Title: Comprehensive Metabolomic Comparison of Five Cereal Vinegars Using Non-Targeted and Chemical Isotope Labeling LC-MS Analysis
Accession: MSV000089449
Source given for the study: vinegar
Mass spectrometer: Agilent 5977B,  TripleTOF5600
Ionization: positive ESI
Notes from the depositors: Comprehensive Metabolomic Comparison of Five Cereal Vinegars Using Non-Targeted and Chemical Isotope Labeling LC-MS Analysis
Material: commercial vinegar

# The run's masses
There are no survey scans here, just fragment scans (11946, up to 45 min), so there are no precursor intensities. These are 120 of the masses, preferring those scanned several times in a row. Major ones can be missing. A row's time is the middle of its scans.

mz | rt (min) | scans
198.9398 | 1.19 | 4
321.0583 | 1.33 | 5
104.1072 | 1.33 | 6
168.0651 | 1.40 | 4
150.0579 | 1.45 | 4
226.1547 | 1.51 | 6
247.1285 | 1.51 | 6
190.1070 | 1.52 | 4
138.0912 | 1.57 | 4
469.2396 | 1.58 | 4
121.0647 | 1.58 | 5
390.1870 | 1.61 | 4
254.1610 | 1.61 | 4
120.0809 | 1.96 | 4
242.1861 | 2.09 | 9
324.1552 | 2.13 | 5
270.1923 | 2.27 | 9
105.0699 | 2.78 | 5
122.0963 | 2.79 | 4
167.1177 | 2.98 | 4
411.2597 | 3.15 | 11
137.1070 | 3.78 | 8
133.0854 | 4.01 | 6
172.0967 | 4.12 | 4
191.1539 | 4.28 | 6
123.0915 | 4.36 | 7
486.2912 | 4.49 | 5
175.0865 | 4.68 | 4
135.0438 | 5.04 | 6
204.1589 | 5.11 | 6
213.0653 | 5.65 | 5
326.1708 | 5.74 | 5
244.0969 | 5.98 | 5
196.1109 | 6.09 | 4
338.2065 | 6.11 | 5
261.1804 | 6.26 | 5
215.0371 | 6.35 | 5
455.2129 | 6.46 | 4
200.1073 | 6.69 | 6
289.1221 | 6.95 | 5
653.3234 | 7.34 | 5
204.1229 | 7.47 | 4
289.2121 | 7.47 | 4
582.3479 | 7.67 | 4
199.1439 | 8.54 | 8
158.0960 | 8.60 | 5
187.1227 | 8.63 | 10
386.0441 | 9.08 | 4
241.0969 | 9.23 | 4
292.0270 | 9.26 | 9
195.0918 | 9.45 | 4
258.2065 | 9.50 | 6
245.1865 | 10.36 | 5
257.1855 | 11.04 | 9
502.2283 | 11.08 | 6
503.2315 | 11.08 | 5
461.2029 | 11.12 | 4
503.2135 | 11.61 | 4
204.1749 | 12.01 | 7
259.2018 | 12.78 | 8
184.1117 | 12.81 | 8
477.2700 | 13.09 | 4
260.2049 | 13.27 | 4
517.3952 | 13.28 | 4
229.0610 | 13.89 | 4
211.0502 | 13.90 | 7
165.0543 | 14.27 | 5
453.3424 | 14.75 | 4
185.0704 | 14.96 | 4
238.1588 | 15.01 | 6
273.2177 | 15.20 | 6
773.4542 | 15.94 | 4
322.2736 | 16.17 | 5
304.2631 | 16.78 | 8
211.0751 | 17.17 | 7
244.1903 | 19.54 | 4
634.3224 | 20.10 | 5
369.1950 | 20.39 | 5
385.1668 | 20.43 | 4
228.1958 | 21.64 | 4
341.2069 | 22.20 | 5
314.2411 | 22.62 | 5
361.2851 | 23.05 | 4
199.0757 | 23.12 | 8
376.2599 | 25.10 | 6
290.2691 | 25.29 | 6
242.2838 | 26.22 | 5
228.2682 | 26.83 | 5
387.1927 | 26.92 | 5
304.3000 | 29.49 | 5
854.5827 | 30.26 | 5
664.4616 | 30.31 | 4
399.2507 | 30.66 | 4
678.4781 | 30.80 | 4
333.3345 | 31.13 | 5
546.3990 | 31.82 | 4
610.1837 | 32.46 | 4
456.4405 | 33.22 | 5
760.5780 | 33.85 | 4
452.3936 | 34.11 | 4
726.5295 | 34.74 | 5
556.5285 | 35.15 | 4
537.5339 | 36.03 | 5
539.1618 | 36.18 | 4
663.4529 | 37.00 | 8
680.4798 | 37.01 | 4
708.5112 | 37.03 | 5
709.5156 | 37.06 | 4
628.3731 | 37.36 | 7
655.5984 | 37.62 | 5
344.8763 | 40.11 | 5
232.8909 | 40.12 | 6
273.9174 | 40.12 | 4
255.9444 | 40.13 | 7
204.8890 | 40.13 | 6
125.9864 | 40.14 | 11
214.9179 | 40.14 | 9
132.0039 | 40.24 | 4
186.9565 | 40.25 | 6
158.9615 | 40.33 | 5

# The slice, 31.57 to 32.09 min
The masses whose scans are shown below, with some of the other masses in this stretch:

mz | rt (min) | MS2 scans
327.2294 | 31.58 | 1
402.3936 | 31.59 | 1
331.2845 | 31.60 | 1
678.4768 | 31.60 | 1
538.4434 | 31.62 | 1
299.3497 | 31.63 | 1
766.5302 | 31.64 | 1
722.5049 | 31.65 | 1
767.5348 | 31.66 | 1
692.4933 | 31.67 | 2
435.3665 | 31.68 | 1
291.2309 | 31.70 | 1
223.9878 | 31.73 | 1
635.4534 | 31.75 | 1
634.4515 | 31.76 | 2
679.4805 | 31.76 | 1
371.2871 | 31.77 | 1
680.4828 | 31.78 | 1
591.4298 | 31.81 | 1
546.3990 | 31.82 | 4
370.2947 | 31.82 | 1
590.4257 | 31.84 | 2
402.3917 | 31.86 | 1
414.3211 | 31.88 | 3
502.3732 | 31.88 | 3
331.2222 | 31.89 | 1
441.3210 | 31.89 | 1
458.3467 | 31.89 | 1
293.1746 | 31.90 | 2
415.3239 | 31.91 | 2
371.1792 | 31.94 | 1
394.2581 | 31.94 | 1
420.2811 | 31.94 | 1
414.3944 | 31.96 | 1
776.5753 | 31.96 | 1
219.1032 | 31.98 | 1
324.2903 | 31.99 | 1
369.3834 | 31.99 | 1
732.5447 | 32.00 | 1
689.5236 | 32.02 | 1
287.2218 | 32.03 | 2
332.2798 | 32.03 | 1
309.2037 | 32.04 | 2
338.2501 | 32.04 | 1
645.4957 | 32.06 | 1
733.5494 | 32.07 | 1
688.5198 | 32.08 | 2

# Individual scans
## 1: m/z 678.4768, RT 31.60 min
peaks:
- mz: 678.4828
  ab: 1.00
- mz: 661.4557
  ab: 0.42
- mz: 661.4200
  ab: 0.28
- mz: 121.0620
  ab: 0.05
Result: [M+NH4]+ of C35H64O11; best candidate, uncertain: CCCCCCCCCc1ccc(OCCOCCOCCOCCOCCOCCOCCOCCOCCOCCO)cc1. A better scan would help confirm this. (p = 0.63).
Possible structures for C35H64O11 [M+NH4]+ (probability): CCCCCCCCCc1ccc(OCCOCCOCCOCCOCCOCCOCCOCCOCCOCCO)cc1 (0.63); something else (0.37)
Peak assignments: 661.4557: C35H65O11+ loss of NH3; 678.4828: precursor

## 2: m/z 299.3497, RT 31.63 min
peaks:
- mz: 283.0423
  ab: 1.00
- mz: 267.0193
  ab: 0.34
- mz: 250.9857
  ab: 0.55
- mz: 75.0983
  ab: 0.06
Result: Best ion formula, uncertain: C20H44N+. What was isolated is the M+1 isotope of that ion.

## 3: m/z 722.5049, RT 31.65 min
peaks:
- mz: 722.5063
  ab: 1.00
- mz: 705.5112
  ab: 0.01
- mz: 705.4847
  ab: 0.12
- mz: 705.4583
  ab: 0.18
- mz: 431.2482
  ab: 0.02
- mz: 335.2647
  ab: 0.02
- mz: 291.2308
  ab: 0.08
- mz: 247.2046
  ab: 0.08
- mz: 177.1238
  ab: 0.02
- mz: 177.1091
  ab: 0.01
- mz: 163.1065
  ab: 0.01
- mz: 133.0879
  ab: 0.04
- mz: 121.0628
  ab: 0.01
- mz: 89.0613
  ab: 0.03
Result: Best ion formula, uncertain: C37H72NO12+. (p = 0.78).
Peak assignments: 247.2046: C17H27O+; 291.2308: C19H31O2+; 431.2482: C18H39O11+; 705.4847: C37H69O12+ loss of NH3; 722.5063: precursor

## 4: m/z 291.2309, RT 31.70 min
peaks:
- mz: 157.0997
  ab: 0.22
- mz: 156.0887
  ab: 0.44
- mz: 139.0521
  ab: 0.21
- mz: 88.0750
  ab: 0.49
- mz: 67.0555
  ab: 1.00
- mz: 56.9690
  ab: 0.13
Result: Fragments with one fitting formula: 88.0750 C4H10NO+, 67.0555 C5H7+.

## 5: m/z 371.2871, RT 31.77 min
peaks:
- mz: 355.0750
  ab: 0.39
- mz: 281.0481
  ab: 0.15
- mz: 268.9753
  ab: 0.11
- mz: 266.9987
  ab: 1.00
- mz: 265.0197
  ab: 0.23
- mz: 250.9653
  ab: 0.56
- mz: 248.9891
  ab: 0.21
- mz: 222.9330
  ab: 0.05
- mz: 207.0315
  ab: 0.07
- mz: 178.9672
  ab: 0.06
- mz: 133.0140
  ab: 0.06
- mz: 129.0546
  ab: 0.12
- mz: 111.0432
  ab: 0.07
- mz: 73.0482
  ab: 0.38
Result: Likely siloxane background ion. (p = 0.95)

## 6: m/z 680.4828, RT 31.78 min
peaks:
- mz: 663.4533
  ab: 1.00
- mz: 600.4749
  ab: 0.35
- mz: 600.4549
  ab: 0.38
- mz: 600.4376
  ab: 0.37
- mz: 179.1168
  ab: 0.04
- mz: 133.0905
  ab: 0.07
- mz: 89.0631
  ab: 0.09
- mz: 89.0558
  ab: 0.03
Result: Best ion formula, uncertain: C35H68NO11+. What was isolated is the M+2 isotope of that ion. (p = 0.64)

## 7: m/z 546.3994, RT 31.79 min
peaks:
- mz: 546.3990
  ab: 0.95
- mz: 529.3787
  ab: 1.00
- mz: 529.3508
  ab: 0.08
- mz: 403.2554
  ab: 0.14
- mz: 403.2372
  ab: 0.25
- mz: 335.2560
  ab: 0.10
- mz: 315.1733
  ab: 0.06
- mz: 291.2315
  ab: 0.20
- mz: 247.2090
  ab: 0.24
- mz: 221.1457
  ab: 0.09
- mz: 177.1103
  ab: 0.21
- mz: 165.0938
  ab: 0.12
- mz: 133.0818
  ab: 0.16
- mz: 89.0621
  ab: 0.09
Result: The ion is C29H56NO8+. A better scan would help confirm this.

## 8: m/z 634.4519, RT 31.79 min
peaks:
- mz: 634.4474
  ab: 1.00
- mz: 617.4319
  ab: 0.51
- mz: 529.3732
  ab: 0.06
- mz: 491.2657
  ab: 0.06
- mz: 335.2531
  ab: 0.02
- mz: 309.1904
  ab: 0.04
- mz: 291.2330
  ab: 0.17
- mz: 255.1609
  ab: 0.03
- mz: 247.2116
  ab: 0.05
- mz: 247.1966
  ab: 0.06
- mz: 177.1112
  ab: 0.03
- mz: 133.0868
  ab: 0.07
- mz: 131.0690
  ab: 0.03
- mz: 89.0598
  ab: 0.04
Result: Fragments with one fitting formula: 133.0868 C6H13O3+, 89.0598 C4H9O2+.

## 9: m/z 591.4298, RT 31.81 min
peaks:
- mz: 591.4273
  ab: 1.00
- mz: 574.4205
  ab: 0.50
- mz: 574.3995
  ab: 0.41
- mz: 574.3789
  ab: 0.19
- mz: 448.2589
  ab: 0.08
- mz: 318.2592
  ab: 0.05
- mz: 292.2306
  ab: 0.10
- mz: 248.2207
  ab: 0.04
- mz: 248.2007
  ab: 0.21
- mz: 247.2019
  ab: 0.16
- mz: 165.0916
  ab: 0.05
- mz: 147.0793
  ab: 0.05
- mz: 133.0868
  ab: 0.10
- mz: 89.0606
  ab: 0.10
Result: Fragments with one fitting formula: 133.0868 C6H13O3+, 89.0606 C4H9O2+. Often a marker: 133.0868 (polyethylene glycol unit), 89.0606 (polyethylene glycol unit); isomers are possible.

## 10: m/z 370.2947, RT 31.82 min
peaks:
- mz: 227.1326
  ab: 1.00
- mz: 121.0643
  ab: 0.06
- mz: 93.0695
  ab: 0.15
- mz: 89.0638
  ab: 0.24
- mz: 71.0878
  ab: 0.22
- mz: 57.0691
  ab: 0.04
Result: The ion is C21H40NO4+. A better scan would help confirm this. Some main peaks are unassigned, so the spectrum may be mixed.

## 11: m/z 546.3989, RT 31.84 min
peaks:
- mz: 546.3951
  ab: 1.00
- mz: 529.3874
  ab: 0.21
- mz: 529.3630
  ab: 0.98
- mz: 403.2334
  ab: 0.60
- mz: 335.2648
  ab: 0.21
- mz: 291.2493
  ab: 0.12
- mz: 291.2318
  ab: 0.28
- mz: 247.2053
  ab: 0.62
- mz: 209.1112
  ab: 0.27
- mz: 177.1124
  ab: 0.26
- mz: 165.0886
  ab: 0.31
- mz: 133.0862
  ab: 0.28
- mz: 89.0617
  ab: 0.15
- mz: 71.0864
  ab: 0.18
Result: Fragments with one fitting formula: 71.0864 C5H11+.

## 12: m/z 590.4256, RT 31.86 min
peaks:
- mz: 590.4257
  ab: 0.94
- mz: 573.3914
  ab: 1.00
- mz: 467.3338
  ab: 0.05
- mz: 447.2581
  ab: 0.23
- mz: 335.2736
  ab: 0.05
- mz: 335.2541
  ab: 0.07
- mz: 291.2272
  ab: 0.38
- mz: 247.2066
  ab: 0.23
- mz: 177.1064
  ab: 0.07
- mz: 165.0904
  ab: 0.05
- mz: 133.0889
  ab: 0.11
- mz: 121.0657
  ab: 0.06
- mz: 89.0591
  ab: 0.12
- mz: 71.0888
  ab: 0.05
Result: The ion is C31H60NO9+.

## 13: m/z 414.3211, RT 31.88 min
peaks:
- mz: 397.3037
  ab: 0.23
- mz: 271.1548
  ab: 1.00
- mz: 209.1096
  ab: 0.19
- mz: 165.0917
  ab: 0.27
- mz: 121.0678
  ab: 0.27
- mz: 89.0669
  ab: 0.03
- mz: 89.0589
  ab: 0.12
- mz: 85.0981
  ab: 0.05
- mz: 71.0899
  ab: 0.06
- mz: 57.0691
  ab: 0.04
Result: C23H44NO5+; most likely C23H40O5 as [M+NH4]+. No structure assigned. A better scan would help confirm this. (p = 0.93).
Possible structures for C23H40O5 [M+NH4]+ (probability): CCCCCCC(C)(C)c1ccc(OCCOCCOCCOCCO)cc1 (0.31); nonoxynol 4, CCCCCCCCCc1ccc(OCCOCCOCCOCCO)cc1 (0.05); something else (0.64)
Peak assignments: 57.0691: C4H9+; 165.0917: C10H13O2+; 271.1548: C14H23O5+ loss of C9H21N

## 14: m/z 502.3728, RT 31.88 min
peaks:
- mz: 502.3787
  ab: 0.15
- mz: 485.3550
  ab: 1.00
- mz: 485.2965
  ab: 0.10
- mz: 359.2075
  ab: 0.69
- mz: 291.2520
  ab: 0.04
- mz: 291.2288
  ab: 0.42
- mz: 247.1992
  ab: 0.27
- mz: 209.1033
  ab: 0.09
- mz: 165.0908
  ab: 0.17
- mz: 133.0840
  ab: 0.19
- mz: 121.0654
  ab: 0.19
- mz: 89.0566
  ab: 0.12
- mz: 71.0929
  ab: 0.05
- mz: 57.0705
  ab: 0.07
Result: Best ion formula, uncertain: C27H52NO7+. A better scan would help confirm this. Some main peaks are unassigned, so the spectrum may be mixed.

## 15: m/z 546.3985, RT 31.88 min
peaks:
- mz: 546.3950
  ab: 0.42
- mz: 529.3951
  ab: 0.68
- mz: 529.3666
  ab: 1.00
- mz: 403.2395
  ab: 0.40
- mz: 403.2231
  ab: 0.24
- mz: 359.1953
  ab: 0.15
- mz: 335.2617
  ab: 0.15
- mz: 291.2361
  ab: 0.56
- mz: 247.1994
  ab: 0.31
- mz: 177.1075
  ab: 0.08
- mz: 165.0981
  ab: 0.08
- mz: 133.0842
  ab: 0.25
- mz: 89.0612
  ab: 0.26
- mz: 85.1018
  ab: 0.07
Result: The ion is C29H56NO8+. A better scan would help confirm this.

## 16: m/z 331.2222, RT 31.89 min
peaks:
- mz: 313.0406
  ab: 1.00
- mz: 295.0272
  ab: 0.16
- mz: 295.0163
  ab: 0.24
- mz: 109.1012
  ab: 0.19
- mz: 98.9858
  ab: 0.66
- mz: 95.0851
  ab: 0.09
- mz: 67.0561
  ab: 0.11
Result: Fragments with one fitting formula: 109.1012 C8H13+, 95.0851 C7H11+.

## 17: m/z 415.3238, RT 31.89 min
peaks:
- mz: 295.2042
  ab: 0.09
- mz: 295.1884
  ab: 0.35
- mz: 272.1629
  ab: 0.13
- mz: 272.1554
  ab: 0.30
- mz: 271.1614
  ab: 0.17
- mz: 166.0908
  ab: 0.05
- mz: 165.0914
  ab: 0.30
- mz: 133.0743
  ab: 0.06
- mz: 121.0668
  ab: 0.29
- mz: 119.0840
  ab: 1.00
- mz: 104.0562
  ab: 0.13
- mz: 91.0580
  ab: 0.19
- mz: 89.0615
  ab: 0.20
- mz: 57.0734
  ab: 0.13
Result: Best ion formula, uncertain: C23H44NO5+. What was isolated is the M+1 isotope of that ion.

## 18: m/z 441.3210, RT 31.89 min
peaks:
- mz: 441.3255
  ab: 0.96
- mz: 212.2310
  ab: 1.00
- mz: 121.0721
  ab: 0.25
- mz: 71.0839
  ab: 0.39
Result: The ion is C25H45O6+. This ion alone may not settle the call.

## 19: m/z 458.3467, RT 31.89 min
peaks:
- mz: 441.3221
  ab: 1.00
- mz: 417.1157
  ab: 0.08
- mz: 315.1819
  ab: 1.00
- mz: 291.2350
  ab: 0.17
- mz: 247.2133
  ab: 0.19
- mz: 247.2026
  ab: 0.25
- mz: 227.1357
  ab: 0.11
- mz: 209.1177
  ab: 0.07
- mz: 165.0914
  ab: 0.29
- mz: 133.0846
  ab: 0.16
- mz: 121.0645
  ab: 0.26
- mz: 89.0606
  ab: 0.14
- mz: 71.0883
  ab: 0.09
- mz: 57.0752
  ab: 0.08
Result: C25H48NO6+; most likely C25H44O6 as [M+NH4]+. No structure assigned. (p = 0.97). Likely class: Benzene and substituted derivatives.
Possible structures for C25H44O6 [M+NH4]+ (probability): CCCCCCC(C)(C)c1ccc(OCCOCCOCCOCCOCCO)cc1 (0.50); CCCCCCCCCc1ccc(OCCOCCOCCOCCOCCO)cc1 (0.06); CCC(C)CCC(CC)c1ccc(OCCOCCOCCOCCOCCO)cc1 (0.04); CCCCCC(C)(CC)c1ccc(OCCOCCOCCOCCOCCO)cc1 (0.04); something else (0.36)
Peak assignments: 121.0645: C8H9O+; 165.0914: C10H13O2+; 209.1177: C12H17O3+; 315.1819: C16H27O6+ loss of C9H21N; 441.3221: C25H45O6+ loss of NH3

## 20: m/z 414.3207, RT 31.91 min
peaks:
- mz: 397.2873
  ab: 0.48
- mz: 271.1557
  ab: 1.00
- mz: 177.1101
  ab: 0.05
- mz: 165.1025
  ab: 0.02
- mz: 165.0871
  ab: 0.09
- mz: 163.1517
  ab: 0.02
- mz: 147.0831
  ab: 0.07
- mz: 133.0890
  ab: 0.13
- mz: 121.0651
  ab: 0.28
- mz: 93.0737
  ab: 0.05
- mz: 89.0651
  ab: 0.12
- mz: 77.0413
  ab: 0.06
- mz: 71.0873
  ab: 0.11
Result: C23H44NO5+; most likely C23H40O5 as [M+NH4]+. No structure assigned. A better scan would help confirm this. (p = 0.93).
Possible structures for C23H40O5 [M+NH4]+ (probability): CCCCCCC(C)(C)c1ccc(OCCOCCOCCOCCO)cc1 (0.31); nonoxynol 4, CCCCCCCCCc1ccc(OCCOCCOCCOCCO)cc1 (0.05); something else (0.64)
Peak assignments: 121.0651: C8H9O+; 271.1557: C14H23O5+ loss of C9H21N

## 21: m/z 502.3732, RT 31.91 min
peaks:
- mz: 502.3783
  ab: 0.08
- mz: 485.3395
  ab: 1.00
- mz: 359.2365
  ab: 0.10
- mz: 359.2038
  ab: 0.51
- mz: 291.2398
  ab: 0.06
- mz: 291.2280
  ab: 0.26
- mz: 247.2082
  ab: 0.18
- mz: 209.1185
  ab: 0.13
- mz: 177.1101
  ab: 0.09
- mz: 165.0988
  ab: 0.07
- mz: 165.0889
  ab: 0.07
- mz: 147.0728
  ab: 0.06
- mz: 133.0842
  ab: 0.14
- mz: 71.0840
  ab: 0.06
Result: The ion is C27H52NO7+. A better scan would help confirm this.

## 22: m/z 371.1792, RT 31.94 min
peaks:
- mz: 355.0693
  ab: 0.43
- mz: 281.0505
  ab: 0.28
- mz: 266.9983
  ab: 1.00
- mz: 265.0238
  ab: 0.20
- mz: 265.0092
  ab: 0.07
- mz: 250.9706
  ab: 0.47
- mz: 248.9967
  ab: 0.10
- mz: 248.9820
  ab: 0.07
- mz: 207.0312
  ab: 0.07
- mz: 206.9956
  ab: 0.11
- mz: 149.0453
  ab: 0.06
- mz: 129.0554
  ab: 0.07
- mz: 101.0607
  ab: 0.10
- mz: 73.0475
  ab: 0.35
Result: Fragments with one fitting formula: 129.0554 C6H9O3+, 101.0607 C5H9O2+.

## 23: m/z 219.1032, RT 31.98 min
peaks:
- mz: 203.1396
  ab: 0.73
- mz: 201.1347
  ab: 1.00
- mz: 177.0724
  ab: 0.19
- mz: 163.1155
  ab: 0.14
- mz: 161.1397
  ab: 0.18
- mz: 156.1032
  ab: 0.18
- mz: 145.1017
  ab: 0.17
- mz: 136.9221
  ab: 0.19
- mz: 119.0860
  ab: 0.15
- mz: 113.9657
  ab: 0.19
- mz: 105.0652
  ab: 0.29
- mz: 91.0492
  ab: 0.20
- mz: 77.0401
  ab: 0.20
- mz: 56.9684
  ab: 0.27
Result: Fragments with one fitting formula: 156.1032 C8H14NO2+, 145.1017 C11H13+, 119.0860 C9H11+.

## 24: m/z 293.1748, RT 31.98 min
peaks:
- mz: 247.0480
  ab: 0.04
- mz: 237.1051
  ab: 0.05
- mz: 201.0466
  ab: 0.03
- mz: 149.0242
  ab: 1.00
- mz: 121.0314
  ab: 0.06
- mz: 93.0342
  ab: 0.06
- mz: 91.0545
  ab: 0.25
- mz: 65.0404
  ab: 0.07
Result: Tentatively 2-nonoxycarbonylbenzoic acid, CCCCCCCCCOC(=O)c1ccccc1C(=O)O or a related isomer (C17H24O4, [M+H]+). (p = 0.50).
Possible structures for C17H24O4 [M+H]+ (probability): 2-nonoxycarbonylbenzoic acid, CCCCCCCCCOC(=O)c1ccccc1C(=O)O (0.09); monoisononyl phthalate, CC(C)CCCCCCOC(=O)c1ccccc1C(=O)O (0.08); something else (0.83)
Peak assignments: 91.0545: C7H7+; 93.0342: C6H5O+; 149.0242: C8H5O3+ loss of C9H20O

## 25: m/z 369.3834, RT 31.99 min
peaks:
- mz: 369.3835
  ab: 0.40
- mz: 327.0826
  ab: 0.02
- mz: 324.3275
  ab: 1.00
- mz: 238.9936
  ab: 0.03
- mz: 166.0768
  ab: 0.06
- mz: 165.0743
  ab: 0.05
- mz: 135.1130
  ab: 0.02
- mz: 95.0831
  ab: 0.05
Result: C23H49N2O+; most likely C23H48N2O as [M+H]+. No structure assigned. A better scan would help confirm this. (p = 0.78).
Peak assignments: 324.3275: C21H42NO+ loss of C2H7N; 369.3835: precursor

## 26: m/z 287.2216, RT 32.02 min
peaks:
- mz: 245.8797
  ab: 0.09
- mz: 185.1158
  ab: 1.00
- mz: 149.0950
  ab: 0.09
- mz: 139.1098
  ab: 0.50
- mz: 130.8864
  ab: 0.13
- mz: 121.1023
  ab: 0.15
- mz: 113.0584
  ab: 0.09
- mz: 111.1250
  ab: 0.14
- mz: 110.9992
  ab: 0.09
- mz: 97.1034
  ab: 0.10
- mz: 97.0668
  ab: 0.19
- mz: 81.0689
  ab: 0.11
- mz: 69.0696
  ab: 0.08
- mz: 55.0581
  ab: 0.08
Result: Best ion formula, uncertain: C16H31O4+. A better scan would help confirm this.

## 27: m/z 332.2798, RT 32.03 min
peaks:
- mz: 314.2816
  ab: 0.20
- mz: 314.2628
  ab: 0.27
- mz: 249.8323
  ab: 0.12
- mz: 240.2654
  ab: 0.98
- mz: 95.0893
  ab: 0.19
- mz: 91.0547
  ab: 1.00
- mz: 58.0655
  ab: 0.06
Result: Fragments with one fitting formula: 91.0547 C7H7+, 58.0655 C3H8N+. Often a marker: 91.0547 (benzyl or tropylium); isomers are possible.

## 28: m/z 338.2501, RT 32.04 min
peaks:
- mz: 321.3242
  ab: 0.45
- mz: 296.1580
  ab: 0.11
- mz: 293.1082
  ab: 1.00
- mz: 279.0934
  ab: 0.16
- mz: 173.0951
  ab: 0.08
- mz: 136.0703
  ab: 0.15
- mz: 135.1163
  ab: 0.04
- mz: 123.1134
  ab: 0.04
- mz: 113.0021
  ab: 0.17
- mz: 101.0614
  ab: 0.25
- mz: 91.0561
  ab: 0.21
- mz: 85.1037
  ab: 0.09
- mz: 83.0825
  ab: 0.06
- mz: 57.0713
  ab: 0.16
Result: Best ion formula, uncertain: C20H36NOS+. Some main peaks are unassigned, so the spectrum may be mixed.

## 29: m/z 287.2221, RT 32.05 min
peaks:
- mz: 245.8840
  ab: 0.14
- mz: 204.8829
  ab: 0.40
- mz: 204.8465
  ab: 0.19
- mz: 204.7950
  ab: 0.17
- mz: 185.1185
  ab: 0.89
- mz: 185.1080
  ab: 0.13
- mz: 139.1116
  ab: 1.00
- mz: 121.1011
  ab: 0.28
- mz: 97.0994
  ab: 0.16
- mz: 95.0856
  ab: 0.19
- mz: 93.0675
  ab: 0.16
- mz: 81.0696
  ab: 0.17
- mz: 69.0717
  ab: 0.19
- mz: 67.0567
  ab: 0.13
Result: [M+H]+ of C16H30O4; best candidate, uncertain: 2,2,4-Trimethyl-1,3-pentadienol diisobutyrate, CC(C)C(=O)OCC(C)(C)C(OC(=O)C(C)C)C(C)C. A better scan would help confirm this. (p = 0.64).
Possible structures for C16H30O4 [M+H]+ (probability): 2,2,4-Trimethyl-1,3-pentadienol diisobutyrate, CC(C)C(=O)OCC(C)(C)C(OC(=O)C(C)C)C(C)C (0.64); something else (0.36)
Peak assignments: 81.0696: C6H9+; 95.0856: C7H11+ loss of C9H20O4; 121.1011: C9H13+; 139.1116: C9H15O+ loss of C7H16O3; 185.1185: C10H17O3+ loss of C6H14O

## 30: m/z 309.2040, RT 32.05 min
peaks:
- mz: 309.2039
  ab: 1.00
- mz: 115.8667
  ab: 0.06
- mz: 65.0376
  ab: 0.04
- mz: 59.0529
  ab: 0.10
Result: The ion is C16H30NaO4+. This ion alone may not settle the call.

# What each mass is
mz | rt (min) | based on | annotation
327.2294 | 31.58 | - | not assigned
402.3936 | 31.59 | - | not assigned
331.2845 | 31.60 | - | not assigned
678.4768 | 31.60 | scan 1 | tentatively CCCCCCCCCc1ccc(OCCOCCOCCOCCOCCOCCOCCOCCOCCOCCO)cc1, C35H64O11 [M+NH4]+, usually a lab contaminant
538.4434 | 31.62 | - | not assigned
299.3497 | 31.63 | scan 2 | perhaps an isotope peak of C20H44N+
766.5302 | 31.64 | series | likely a PEG-type polymer or detergent, one of a series 44.026 Da apart in neutral mass
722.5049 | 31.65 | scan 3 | tentatively C37H72NO12+, in a PEG-type series, so probably a contaminant
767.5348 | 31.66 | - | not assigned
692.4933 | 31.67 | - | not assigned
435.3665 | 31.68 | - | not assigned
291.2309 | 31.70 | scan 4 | not assigned
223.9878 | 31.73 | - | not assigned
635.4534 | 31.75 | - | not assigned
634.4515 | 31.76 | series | likely a PEG-type polymer or detergent, one of a series 44.026 Da apart in neutral mass
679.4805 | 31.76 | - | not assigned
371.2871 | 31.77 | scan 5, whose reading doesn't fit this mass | not assigned
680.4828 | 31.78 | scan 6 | perhaps an isotope peak of C35H68NO11+
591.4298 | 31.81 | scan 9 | not assigned
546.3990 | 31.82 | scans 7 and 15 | probably C29H56NO8+, in a PEG-type series, so probably a contaminant
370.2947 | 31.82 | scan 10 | probably C21H40NO4+ (the spectrum may be mixed)
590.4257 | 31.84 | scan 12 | probably C31H60NO9+, in a PEG-type series, so probably a contaminant
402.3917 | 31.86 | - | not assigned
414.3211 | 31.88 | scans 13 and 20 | probably C23H40O5 [M+NH4]+
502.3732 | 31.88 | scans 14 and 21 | tentatively C27H52NO7+ (the spectrum may be mixed), in a PEG-type series, so probably a contaminant
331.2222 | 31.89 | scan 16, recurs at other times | not assigned (perhaps background, or a peak's tail)
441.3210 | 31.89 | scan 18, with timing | probably [M+H]+ of the molecule that gives 458.3467 (C25H44O6)
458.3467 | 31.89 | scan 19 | probably C25H44O6 [M+NH4]+
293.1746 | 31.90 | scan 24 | tentatively 2-nonoxycarbonylbenzoic acid or an isomer, C17H24O4 [M+H]+, usually a lab contaminant
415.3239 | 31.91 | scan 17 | perhaps an isotope peak of C23H44NO5+
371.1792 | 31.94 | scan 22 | not assigned
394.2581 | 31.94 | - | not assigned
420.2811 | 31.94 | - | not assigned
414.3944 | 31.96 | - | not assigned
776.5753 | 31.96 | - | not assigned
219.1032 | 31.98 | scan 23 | not assigned
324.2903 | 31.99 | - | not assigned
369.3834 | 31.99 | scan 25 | probably C23H48N2O [M+H]+
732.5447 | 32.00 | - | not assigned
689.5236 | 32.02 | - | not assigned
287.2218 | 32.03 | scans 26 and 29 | tentatively 2,2,4-Trimethyl-1,3-pentadienol diisobutyrate, C16H30O4 [M+H]+, usually a lab contaminant
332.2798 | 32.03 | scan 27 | not assigned
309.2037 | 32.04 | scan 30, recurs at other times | probably C16H30NaO4+ (perhaps background, or a peak's tail)
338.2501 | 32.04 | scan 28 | tentatively C20H36NOS+ (the spectrum may be mixed)
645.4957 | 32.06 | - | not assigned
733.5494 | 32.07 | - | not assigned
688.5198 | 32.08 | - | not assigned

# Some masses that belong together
- At 31.89 min, 2 masses probably come from one molecule, C25H44O6: 458.3467 [M+NH4]+ and 441.3210 [M+H]+.